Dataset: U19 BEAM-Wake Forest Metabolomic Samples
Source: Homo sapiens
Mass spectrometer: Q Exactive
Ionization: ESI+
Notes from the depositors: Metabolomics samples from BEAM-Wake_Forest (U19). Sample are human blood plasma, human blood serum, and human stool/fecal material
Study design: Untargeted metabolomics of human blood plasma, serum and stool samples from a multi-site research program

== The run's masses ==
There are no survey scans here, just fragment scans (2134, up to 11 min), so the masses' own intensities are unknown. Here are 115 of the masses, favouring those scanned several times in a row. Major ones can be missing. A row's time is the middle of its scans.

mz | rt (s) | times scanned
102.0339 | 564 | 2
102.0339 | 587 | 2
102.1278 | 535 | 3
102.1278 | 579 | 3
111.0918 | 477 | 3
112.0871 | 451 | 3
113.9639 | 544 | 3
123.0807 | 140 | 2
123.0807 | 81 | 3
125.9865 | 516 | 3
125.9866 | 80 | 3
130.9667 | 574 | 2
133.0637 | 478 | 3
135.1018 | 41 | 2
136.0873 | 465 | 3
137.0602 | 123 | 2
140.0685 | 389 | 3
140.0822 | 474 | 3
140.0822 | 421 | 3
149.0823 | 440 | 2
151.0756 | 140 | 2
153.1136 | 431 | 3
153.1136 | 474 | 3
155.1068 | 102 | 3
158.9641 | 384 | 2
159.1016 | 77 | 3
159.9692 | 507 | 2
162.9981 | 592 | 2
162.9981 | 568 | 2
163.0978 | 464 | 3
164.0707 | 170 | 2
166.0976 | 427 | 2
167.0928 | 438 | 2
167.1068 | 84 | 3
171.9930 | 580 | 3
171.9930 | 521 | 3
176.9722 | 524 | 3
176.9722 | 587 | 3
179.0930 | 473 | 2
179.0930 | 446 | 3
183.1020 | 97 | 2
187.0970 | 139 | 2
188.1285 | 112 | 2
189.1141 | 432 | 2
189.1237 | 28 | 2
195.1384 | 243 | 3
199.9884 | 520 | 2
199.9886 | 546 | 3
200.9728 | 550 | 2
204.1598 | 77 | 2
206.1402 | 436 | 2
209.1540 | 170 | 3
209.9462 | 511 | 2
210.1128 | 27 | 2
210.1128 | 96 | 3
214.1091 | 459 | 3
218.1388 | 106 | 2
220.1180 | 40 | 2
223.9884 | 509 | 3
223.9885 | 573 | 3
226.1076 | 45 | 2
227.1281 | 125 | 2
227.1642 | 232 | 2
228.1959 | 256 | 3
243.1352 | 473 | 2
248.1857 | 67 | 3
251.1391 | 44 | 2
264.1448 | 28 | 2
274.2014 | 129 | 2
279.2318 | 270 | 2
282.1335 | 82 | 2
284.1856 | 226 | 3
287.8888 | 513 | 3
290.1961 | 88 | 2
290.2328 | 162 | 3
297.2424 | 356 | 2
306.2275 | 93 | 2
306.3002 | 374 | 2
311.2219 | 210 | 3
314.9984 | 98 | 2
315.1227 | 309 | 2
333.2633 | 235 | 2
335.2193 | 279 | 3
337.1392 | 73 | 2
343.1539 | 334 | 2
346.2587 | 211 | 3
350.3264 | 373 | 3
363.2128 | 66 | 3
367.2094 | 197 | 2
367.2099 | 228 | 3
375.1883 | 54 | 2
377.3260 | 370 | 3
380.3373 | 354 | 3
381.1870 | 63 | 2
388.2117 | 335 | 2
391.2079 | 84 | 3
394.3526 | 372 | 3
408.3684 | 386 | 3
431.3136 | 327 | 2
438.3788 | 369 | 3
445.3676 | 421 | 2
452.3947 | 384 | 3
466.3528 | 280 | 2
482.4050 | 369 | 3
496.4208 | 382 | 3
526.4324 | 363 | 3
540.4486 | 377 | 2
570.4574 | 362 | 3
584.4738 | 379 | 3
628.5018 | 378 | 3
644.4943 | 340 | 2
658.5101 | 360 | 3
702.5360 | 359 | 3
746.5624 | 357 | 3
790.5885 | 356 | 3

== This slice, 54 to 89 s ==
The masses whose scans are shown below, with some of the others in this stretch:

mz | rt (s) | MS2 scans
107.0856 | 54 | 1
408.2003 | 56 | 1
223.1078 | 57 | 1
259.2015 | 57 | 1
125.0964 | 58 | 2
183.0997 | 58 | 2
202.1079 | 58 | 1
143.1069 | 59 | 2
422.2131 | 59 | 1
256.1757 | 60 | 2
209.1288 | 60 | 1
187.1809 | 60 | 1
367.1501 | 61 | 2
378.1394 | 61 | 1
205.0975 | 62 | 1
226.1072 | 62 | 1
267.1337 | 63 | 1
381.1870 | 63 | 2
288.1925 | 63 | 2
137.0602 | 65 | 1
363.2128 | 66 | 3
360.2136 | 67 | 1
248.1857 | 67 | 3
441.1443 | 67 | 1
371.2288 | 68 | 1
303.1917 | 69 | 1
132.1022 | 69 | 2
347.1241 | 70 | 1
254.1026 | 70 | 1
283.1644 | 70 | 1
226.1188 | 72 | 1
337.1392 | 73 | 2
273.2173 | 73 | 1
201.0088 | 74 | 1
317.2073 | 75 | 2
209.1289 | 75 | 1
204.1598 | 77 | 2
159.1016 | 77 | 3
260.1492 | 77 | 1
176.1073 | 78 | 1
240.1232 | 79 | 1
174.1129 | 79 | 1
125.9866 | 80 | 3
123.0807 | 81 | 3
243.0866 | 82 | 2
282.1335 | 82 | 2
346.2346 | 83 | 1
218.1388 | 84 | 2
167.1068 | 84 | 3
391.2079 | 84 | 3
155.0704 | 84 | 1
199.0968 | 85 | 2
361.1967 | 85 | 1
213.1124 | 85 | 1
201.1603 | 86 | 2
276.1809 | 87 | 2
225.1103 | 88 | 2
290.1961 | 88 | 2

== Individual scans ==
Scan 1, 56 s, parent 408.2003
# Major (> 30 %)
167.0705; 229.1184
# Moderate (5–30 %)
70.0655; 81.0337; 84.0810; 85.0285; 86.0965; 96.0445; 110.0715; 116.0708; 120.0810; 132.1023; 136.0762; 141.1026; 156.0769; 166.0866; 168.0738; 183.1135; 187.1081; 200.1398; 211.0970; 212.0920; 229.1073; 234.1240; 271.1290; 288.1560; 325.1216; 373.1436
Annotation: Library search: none. No formula scored well. Small ions: 166.0866 C9H12NO2+, 156.0769 C6H10N3O2+, 141.1026 C7H13N2O+, 136.0762 C8H10NO+, 132.1023 C6H14NO2+, 120.0810 C8H10N+, 116.0708 C5H10NO2+, 110.0715 C5H8N3+, 96.0445 C5H6NO+, 86.0965 C5H12N+, 85.0285 C4H5O2+, 84.0810 C5H10N+, 81.0337 C5H5O+, 70.0655 C4H8N+.

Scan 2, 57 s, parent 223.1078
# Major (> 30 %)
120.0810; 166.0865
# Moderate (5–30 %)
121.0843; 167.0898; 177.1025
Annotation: Putatively Glycyl-L-phenylalanine (C11H14N2O3, [M+H]+): NCC(=O)NC(Cc1ccccc1)C(=O)O. (Carboxylic acids and derivatives).
Fragment ions: m/z 177.1025 C10H13N2O+ (loss of CH2O2); m/z 166.0865 C9H12NO2+ (piece *NC(Cc1ccccc1)C(=O)O); m/z 120.0810 C8H10N+ phenylalanine immonium

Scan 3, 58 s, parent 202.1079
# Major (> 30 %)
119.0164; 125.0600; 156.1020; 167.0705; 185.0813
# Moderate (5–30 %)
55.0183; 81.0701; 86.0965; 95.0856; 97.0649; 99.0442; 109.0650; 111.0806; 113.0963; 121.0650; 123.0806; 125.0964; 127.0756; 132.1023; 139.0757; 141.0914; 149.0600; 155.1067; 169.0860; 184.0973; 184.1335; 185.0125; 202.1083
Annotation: The ion is C9H16NO4+.
Fragment ions: m/z 202.1083 precursor; m/z 185.0813 C9H13O4+ (loss of NH3); m/z 184.0973 C9H14NO3+ (loss of H2O); m/z 167.0705 C9H11O3+ (loss of H2O + NH3); m/z 156.1020 C8H14NO2+ (loss of CH2O2); m/z 149.0600 C9H9O2+ (loss of 2 H2O + NH3); m/z 141.0914 C8H13O2+ (loss of CH3NO2); m/z 139.0757 C8H11O2+ (loss of CH5NO2); m/z 132.1023 C6H14NO2+ (loss of C3H2O2); m/z 127.0756 C7H11O2+ (loss of C2H5NO2); m/z 125.0964 C8H13O+ (loss of CH3NO3); m/z 125.0600 C7H9O2+ (loss of C2H7NO2); m/z 123.0806 C8H11O+ (loss of CH5NO3); m/z 121.0650 C8H9O+; m/z 113.0963 C7H13O+ (loss of C2H3NO3); m/z 111.0806 C7H11O+ (loss of C2H5NO3); m/z 109.0650 C7H9O+ (loss of C2H7NO3); m/z 99.0442 C5H7O2+; m/z 97.0649 C6H9O+; m/z 95.0856 C7H11+; m/z 86.0965 C5H12N+; m/z 81.0701 C6H9+; m/z 55.0183 C3H3O+

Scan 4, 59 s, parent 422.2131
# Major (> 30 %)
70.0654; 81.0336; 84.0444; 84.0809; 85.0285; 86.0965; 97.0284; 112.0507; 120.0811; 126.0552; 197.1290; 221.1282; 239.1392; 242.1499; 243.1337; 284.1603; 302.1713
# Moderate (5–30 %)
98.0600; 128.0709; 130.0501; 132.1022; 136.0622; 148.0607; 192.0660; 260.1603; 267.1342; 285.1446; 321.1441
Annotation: Likely formula C17H31N3O9 ([M+H]+, ion C17H32N3O9+).
Fragment ions: m/z 321.1441 C16H21N2O5+; m/z 302.1713 C13H24N3O5+; m/z 285.1446 C13H21N2O5+; m/z 284.1603 C13H22N3O4+; m/z 260.1603 C11H22N3O4+; m/z 243.1337 C11H19N2O4+; m/z 242.1499 C11H20N3O3+; m/z 239.1392 C12H19N2O3+; m/z 221.1282 C12H17N2O2+; m/z 197.1290 C10H17N2O2+; m/z 192.0660 C10H10NO3+; m/z 148.0607 C5H10NO4+; m/z 132.1022 C6H14NO2+; m/z 130.0501 C5H8NO3+; m/z 128.0709 C6H10NO2+; m/z 126.0552 C6H8NO2+; m/z 120.0811 C8H10N+; m/z 112.0507 C4H6N3O+; m/z 98.0600 C5H8NO+; m/z 97.0284 C5H5O2+; m/z 86.0965 C5H12N+; m/z 85.0285 C4H5O2+; m/z 84.0809 C5H10N+; m/z 84.0444 C4H6NO+; m/z 81.0336 C5H5O+; m/z 70.0654 C4H8N+

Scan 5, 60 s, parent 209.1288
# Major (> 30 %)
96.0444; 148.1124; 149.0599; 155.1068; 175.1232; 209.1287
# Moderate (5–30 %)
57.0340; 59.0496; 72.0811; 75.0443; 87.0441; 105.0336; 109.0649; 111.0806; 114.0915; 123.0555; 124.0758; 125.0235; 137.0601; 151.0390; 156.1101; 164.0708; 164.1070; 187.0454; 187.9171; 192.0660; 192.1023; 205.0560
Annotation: Tentative composition C11H17N2O2+.
Fragment ions: m/z 209.1287 precursor; m/z 192.1023 C11H14NO2+ (loss of NH3); m/z 164.1070 C10H14NO+ (loss of CH3NO); m/z 164.0708 C9H10NO2+ (loss of C2H7N); m/z 155.1068 C9H15O2+ (loss of C2H2N2); m/z 149.0599 C9H9O2+ (loss of C2H8N2); m/z 148.1124 C10H14N+ (loss of CH3NO2); m/z 137.0601 C8H9O2+ (loss of C3H8N2); m/z 124.0758 C7H10NO+ (loss of C4H7NO); m/z 123.0555 C6H7N2O+ (loss of C5H10O); m/z 114.0915 C6H12NO+ (loss of C5H5NO); m/z 111.0806 C7H11O+ (loss of C4H6N2O); m/z 109.0649 C7H9O+; m/z 105.0336 C7H5O+; m/z 96.0444 C5H6NO+; m/z 87.0441 C4H7O2+; m/z 75.0443 C3H7O2+; m/z 72.0811 C4H10N+; m/z 59.0496 C3H7O+; m/z 57.0340 C3H5O+

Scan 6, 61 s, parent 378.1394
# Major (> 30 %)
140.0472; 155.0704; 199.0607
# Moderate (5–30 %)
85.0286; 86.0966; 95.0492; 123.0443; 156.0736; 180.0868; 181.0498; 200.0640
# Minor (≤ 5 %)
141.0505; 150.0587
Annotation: Glucosyringic acid, COc1cc(C(=O)O)cc(OC)c1OC1OC(CO)C(O)C(O)C1O or a close isomer (C15H20O10, [M+NH4]+). Class: Tannins.
Fragment ions: m/z 199.0607 C9H11O5+; m/z 181.0498 C9H9O4+; m/z 180.0868 C6H14NO5+; m/z 155.0704 C8H11O3+; m/z 140.0472 C7H8O3+•; m/z 123.0443 C7H7O2+; m/z 95.0492 C6H7O+; m/z 85.0286 C4H5O2+
Candidates for C15H20O10 [M+NH4]+, with the chance of each: 0.40 Glucosyringic acid, COc1cc(C(=O)O)cc(OC)c1OC1OC(CO)C(O)C(O)C1O; 0.12 Benzoic acid + 1O, 2MeO, O-Hex, COc1cc(C(=O)OC2OC(CO)C(O)C(O)C2O)cc(OC)c1O; 0.48 other

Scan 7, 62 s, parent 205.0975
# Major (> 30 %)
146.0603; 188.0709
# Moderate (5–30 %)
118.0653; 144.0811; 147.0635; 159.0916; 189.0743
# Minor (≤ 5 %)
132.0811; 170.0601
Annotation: [M+H]+, C11H12N2O2, NC(Cc1c[nH]c2ccccc12)C(=O)O, Tryptophan [level 2] Could also be O=C(O)CNCc1c[nH]c2ccccc12. Class: Organoheterocyclic compounds / Indoles and derivatives.
Fragment ions: m/z 188.0709 C11H10NO2+ (loss of NH3); m/z 170.0601 C11H8NO+ (loss of H2O + NH3); m/z 159.0916 C10H11N2+ (loss of CH2O2); m/z 146.0603 C9H8NO+ (loss of C2H5NO); m/z 144.0811 C10H10N+ (loss of CH3NO2); m/z 132.0811 C9H10N+ (loss of C2H3NO2); m/z 118.0653 C8H8N+ (loss of C3H5NO2)

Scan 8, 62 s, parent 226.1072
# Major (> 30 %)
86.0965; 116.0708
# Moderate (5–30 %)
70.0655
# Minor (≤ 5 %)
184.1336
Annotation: The ion is C11H16NO4+. Class: Carboxylic acids and derivatives.
Fragment ions: m/z 116.0708 C5H10NO2+; m/z 86.0965 C5H12N+; m/z 70.0655 C4H8N+

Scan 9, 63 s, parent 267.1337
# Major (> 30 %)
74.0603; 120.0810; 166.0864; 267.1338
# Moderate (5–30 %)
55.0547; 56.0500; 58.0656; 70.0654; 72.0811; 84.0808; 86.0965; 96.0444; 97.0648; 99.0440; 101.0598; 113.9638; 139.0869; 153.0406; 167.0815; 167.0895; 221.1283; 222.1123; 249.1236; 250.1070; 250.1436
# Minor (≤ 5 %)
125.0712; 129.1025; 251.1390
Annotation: C13H18N2O4, [M+H]+: H-Thr-Phe-OH or an isomer (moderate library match). CC(O)C(N)C(=O)NC(Cc1ccccc1)C(=O)O. Belongs to Carboxylic acids and derivatives.
Fragment ions: m/z 267.1338 precursor; m/z 249.1236 C13H17N2O3+ (loss of H2O); m/z 221.1283 C12H17N2O2+ (loss of CH2O2); m/z 166.0864 C9H12NO2+; m/z 129.1025 C6H13N2O+; m/z 120.0810 C8H10N+; m/z 96.0444 C5H6NO+; m/z 86.0965 C5H12N+; m/z 84.0808 C5H10N+; m/z 74.0603 C3H8NO+; m/z 72.0811 C4H10N+; m/z 70.0654 C4H8N+; m/z 58.0656 C3H8N+; m/z 56.0500 C3H6N+

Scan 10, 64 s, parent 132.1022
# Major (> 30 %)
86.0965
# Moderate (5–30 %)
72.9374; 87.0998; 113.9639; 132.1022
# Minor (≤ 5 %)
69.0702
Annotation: The ion is C6H14NO2+. Class: Carboxylic acids and derivatives. Possibly formed in the source.
Fragment ions: m/z 132.1022 precursor; m/z 86.0965 C5H12N+ (loss of CH2O2); m/z 69.0702 C5H9+ (loss of CH5NO2)

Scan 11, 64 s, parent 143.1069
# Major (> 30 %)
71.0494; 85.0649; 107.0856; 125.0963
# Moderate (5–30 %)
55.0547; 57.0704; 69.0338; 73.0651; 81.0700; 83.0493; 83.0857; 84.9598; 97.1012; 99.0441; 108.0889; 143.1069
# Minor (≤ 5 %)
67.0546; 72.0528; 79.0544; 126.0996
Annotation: The ion is C8H15O2+.
Fragment ions: m/z 143.1069 precursor; m/z 125.0963 C8H13O+ (loss of H2O); m/z 107.0856 C8H11+ (loss of 2 H2O); m/z 99.0441 C5H7O2+ (loss of C3H8); m/z 97.1012 C7H13+ (loss of CH2O2); m/z 85.0649 C5H9O+ (loss of C3H6O); m/z 83.0857 C6H11+ (loss of C2H4O2); m/z 83.0493 C5H7O+ (loss of C3H8O); m/z 81.0700 C6H9+ (loss of C2H6O2); m/z 79.0544 C6H7+; m/z 73.0651 C4H9O+ (loss of C4H6O); m/z 71.0494 C4H7O+ (loss of C4H8O); m/z 69.0338 C4H5O+ (loss of C4H10O); m/z 67.0546 C5H7+ (loss of C3H8O2); m/z 57.0704 C4H9+ (loss of C4H6O2); m/z 55.0547 C4H7+ (loss of C4H8O2)

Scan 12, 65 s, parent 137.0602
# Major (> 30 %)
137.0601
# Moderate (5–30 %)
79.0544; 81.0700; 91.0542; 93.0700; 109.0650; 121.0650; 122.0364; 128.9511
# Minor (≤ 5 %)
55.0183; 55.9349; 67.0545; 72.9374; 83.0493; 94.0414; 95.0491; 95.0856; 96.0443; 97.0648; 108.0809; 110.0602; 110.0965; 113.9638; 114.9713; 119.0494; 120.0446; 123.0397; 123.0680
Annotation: The ion is C8H9O2+. Possibly formed in the source.
Fragment ions: m/z 137.0601 precursor; m/z 122.0364 C7H6O2+•; m/z 119.0494 C8H7O+ (loss of H2O); m/z 109.0650 C7H9O+ (loss of CO); m/z 95.0491 C6H7O+ (loss of C2H2O); m/z 94.0414 C6H6O+•; m/z 93.0700 C7H9+ (loss of CO2); m/z 91.0542 C7H7+ (loss of CH2O2); m/z 83.0493 C5H7O+ (loss of C3H2O); m/z 81.0700 C6H9+ (loss of C2O2); m/z 79.0544 C6H7+ (loss of C2H2O2); m/z 67.0545 C5H7+ (loss of C3H2O2); m/z 55.0183 C3H3O+ (loss of C5H6O)

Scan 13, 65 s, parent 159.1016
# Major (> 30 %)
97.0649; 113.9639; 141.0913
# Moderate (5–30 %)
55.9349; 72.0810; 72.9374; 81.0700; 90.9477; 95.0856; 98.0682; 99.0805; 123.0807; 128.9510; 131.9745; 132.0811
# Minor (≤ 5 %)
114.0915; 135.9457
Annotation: Likely formula C8H14O3 ([M+H]+, ion C8H15O3+).
Fragment ions: m/z 141.0913 C8H13O2+ (loss of H2O); m/z 123.0807 C8H11O+ (loss of 2 H2O); m/z 99.0805 C6H11O+ (loss of C2H4O2); m/z 97.0649 C6H9O+ (loss of C2H6O2); m/z 95.0856 C7H11+ (loss of CH2O2 + H2O); m/z 81.0700 C6H9+ (loss of C2H6O3)

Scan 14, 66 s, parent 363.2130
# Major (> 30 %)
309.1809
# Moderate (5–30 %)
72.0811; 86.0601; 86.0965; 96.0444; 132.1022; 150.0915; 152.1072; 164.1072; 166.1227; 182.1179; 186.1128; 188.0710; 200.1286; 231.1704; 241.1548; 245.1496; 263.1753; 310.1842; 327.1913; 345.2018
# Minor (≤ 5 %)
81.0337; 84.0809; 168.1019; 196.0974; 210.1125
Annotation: Likely formula C16H30N2O7 ([M+H]+, ion C16H31N2O7+).
Fragment ions: m/z 345.2018 C16H29N2O6+ (loss of H2O); m/z 327.1913 C16H27N2O5+ (loss of 2 H2O); m/z 309.1809 C16H25N2O4+ (loss of 3 H2O); m/z 263.1753 C15H23N2O2+; m/z 245.1496 C11H21N2O4+; m/z 241.1548 C12H21N2O3+; m/z 231.1704 C11H23N2O3+; m/z 200.1286 C10H18NO3+; m/z 196.0974 C10H14NO3+; m/z 188.0710 C11H10NO2+; m/z 186.1128 C9H16NO3+; m/z 182.1179 C10H16NO2+; m/z 168.1019 C9H14NO2+; m/z 166.1227 C10H16NO+; m/z 164.1072 C10H14NO+; m/z 152.1072 C9H14NO+; m/z 150.0915 C9H12NO+; m/z 132.1022 C6H14NO2+; m/z 96.0444 C5H6NO+; m/z 86.0965 C5H12N+; m/z 86.0601 C4H8NO+; m/z 84.0809 C5H10N+; m/z 81.0337 C5H5O+; m/z 72.0811 C4H10N+

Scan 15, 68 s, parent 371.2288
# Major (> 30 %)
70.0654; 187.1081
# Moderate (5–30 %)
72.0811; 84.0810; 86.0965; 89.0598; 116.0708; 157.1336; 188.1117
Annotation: Likely formula C17H30N4O5 ([M+H]+, ion C17H31N4O5+). Class: Polypeptides.
Fragment ions: m/z 187.1081 C8H15N2O3+; m/z 157.1336 C8H17N2O+; m/z 116.0708 C5H10NO2+; m/z 86.0965 C5H12N+; m/z 84.0810 C5H10N+; m/z 72.0811 C4H10N+; m/z 70.0654 C4H8N+

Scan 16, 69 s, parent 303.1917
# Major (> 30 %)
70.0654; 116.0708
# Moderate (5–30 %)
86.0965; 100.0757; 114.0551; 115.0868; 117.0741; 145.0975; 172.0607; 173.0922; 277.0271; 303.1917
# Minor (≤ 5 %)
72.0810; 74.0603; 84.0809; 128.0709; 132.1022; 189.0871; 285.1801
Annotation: Tentative composition C14H27N2O5+. Class: Carboxylic acids and derivatives.
Fragment ions: m/z 303.1917 precursor; m/z 189.0871 C7H13N2O4+; m/z 173.0922 C7H13N2O3+; m/z 172.0607 C7H10NO4+; m/z 145.0975 C6H13N2O2+; m/z 132.1022 C6H14NO2+; m/z 128.0709 C6H10NO2+; m/z 116.0708 C5H10NO2+; m/z 115.0868 C5H11N2O+; m/z 114.0551 C5H8NO2+; m/z 100.0757 C5H10NO+; m/z 86.0965 C5H12N+; m/z 84.0809 C5H10N+; m/z 74.0603 C3H8NO+; m/z 72.0810 C4H10N+; m/z 70.0654 C4H8N+
Candidates for C14H26N2O5 [M+H]+, with the chance of each: 0.20 9-[[(1S)-4-amino-1-carboxybutyl]amino]-9-oxononanoic acid, NCCCC(NC(=O)CCCCCCCC(=O)O)C(=O)O; 0.80 other

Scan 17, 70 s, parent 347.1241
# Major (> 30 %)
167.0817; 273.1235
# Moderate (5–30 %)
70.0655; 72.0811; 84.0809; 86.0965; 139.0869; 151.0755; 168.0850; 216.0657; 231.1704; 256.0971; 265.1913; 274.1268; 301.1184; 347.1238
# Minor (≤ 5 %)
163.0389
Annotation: Likely formula C17H18N2O6 ([M+H]+, ion C17H19N2O6+).
Fragment ions: m/z 347.1238 precursor; m/z 301.1184 C16H17N2O4+ (loss of CH2O2); m/z 273.1235 C15H17N2O3+ (loss of C2H2O3); m/z 256.0971 C15H14NO3+ (loss of C2H5NO3); m/z 216.0657 C12H10NO3+; m/z 167.0817 C8H11N2O2+; m/z 163.0389 C9H7O3+; m/z 151.0755 C9H11O2+; m/z 139.0869 C7H11N2O+; m/z 86.0965 C5H12N+; m/z 84.0809 C5H10N+; m/z 72.0811 C4H10N+; m/z 70.0655 C4H8N+

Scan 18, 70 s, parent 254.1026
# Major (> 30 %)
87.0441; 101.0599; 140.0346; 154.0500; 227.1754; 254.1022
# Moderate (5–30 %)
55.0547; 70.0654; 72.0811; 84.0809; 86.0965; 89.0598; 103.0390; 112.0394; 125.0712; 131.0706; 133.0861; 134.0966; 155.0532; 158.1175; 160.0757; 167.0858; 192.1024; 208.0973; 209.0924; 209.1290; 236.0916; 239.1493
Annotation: Likely formula C12H15NO5 ([M+H]+, ion C12H16NO5+).
Fragment ions: m/z 254.1022 precursor; m/z 236.0916 C12H14NO4+ (loss of H2O); m/z 208.0973 C11H14NO3+ (loss of CH2O2); m/z 192.1024 C11H14NO2+ (loss of CH2O3); m/z 160.0757 C10H10NO+ (loss of C2H6O4); m/z 154.0500 C7H8NO3+; m/z 140.0346 C6H6NO3+; m/z 134.0966 C9H12N+; m/z 133.0861 C6H13O3+; m/z 131.0706 C6H11O3+; m/z 112.0394 C5H6NO2+; m/z 103.0390 C4H7O3+; m/z 101.0599 C5H9O2+; m/z 89.0598 C4H9O2+; m/z 87.0441 C4H7O2+; m/z 86.0965 C5H12N+; m/z 84.0809 C5H10N+; m/z 72.0811 C4H10N+; m/z 70.0654 C4H8N+; m/z 55.0547 C4H7+

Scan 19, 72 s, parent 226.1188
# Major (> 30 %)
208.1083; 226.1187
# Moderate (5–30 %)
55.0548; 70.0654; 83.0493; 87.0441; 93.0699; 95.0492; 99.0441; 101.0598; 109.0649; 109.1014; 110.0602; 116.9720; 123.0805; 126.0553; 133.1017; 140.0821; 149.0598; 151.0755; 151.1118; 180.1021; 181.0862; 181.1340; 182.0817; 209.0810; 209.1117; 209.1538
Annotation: Likely formula C10H15N3O3 ([M+H]+, ion C10H16N3O3+).
Fragment ions: m/z 226.1187 precursor; m/z 208.1083 C10H14N3O2+ (loss of H2O); m/z 182.0817 C9H12NO3+ (loss of CH4N2); m/z 151.0755 C9H11O2+ (loss of CH5N3O); m/z 149.0598 C9H9O2+ (loss of CH7N3O); m/z 140.0821 C6H10N3O+ (loss of C4H6O2); m/z 126.0553 C6H8NO2+; m/z 123.0805 C8H11O+; m/z 110.0602 C6H8NO+; m/z 109.1014 C8H13+; m/z 109.0649 C7H9O+; m/z 101.0598 C5H9O2+; m/z 99.0441 C5H7O2+; m/z 95.0492 C6H7O+; m/z 93.0699 C7H9+; m/z 87.0441 C4H7O2+; m/z 83.0493 C5H7O+; m/z 70.0654 C4H8N+; m/z 55.0548 C4H7+

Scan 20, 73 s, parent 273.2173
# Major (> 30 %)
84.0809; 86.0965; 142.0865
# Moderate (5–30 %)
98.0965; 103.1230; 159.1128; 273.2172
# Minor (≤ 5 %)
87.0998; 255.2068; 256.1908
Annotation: Likely formula C14H28N2O3 ([M+H]+, ion C14H29N2O3+).
Fragment ions: m/z 273.2172 precursor; m/z 256.1908 C14H26NO3+ (loss of NH3); m/z 255.2068 C14H27N2O2+ (loss of H2O); m/z 159.1128 C7H15N2O2+; m/z 142.0865 C7H12NO2+; m/z 103.1230 C5H15N2+; m/z 98.0965 C6H12N+; m/z 86.0965 C5H12N+; m/z 84.0809 C5H10N+

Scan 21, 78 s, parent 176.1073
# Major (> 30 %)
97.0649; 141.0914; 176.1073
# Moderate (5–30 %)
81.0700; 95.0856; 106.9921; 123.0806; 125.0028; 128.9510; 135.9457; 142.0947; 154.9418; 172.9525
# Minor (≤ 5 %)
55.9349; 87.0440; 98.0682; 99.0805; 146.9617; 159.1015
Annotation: Tentative composition C11H14NO+. Possibly formed in the source.

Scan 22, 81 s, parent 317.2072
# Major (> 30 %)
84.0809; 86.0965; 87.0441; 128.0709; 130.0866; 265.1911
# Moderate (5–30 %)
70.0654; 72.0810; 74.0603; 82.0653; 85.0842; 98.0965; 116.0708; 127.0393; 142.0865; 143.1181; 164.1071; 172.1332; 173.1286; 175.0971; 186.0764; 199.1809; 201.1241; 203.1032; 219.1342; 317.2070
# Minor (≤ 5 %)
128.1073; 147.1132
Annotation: Likely formula C15H28N2O5 ([M+H]+, ion C15H29N2O5+).
Fragment ions: m/z 317.2070 precursor; m/z 219.1342 C9H19N2O4+ (loss of C6H10O); m/z 203.1032 C8H15N2O4+; m/z 201.1241 C9H17N2O3+; m/z 199.1809 C11H23N2O+; m/z 186.0764 C8H12NO4+; m/z 175.0971 C8H15O4+; m/z 173.1286 C8H17N2O2+; m/z 172.1332 C9H18NO2+; m/z 164.1071 C10H14NO+; m/z 147.1132 C6H15N2O2+; m/z 143.1181 C7H15N2O+; m/z 142.0865 C7H12NO2+; m/z 130.0866 C6H12NO2+; m/z 128.1073 C7H14NO+; m/z 128.0709 C6H10NO2+; m/z 127.0393 C6H7O3+; m/z 116.0708 C5H10NO2+; m/z 98.0965 C6H12N+; m/z 87.0441 C4H7O2+; m/z 86.0965 C5H12N+; m/z 84.0809 C5H10N+; m/z 82.0653 C5H8N+; m/z 74.0603 C3H8NO+; m/z 72.0810 C4H10N+; m/z 70.0654 C4H8N+

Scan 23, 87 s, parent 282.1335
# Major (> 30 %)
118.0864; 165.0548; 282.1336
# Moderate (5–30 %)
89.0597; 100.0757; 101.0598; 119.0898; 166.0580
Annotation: Tentative composition C14H20NO5+.
Fragment ions: m/z 282.1336 precursor; m/z 165.0548 C9H9O3+; m/z 118.0864 C5H12NO2+; m/z 101.0598 C5H9O2+; m/z 100.0757 C5H10NO+; m/z 89.0597 C4H9O2+

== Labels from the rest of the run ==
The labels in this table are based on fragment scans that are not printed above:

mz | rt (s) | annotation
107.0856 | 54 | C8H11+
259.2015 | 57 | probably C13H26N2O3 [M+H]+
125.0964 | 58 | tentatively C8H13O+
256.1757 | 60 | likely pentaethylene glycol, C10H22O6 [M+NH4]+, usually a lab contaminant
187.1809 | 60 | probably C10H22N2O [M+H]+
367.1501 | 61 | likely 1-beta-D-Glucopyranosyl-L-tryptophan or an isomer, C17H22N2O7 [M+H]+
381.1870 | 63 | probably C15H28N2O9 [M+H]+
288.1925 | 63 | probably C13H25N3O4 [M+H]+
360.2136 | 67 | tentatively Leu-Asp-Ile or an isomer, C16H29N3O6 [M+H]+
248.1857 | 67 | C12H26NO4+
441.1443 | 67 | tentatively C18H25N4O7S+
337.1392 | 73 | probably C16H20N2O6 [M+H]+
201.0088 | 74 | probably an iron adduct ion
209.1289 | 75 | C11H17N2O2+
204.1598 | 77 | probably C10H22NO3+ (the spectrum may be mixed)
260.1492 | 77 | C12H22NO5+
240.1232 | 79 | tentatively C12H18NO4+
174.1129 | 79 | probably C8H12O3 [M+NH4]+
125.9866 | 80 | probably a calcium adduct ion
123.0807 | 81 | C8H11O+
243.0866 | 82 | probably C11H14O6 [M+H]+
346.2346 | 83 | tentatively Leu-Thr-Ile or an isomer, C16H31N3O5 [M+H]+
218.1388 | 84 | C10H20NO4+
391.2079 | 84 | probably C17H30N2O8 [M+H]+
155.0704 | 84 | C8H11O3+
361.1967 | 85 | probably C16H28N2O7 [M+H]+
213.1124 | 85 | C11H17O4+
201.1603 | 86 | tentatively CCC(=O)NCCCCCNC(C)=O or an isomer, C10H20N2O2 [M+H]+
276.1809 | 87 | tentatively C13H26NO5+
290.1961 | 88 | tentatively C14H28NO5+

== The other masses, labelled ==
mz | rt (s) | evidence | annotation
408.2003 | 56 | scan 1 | unassigned
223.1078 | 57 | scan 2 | putatively Glycyl-L-phenylalanine, C11H14N2O3 [M+H]+
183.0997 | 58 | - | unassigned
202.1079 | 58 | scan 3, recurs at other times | C9H16NO4+ (perhaps background, or a peak's tail)
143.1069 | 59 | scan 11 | C8H15O2+
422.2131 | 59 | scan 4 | probably C17H31N3O9 [M+H]+
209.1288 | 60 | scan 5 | tentatively C11H17N2O2+
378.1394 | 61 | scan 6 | Glucosyringic acid or an isomer, C15H20O10 [M+NH4]+
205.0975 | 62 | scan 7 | putatively Tryptophan or an isomer, C11H12N2O2 [M+H]+
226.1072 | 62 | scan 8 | C11H16NO4+
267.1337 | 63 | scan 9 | tentatively H-Thr-Phe-OH or an isomer, C13H18N2O4 [M+H]+
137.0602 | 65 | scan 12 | C8H9O2+
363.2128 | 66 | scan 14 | probably C16H30N2O7 [M+H]+
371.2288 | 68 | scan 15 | probably C17H30N4O5 [M+H]+
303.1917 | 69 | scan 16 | tentatively C14H27N2O5+
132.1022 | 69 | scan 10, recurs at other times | C6H14NO2+ (perhaps background, or a peak's tail)
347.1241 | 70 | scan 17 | probably C17H18N2O6 [M+H]+
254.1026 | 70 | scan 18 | probably C12H15NO5 [M+H]+
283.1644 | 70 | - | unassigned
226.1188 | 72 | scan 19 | probably C10H15N3O3 [M+H]+
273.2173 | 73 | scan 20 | probably C14H28N2O3 [M+H]+
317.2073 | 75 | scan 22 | probably C15H28N2O5 [M+H]+
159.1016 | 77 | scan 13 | probably C8H14O3 [M+H]+
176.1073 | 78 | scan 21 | tentatively C11H14NO+
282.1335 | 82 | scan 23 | tentatively C14H20NO5+
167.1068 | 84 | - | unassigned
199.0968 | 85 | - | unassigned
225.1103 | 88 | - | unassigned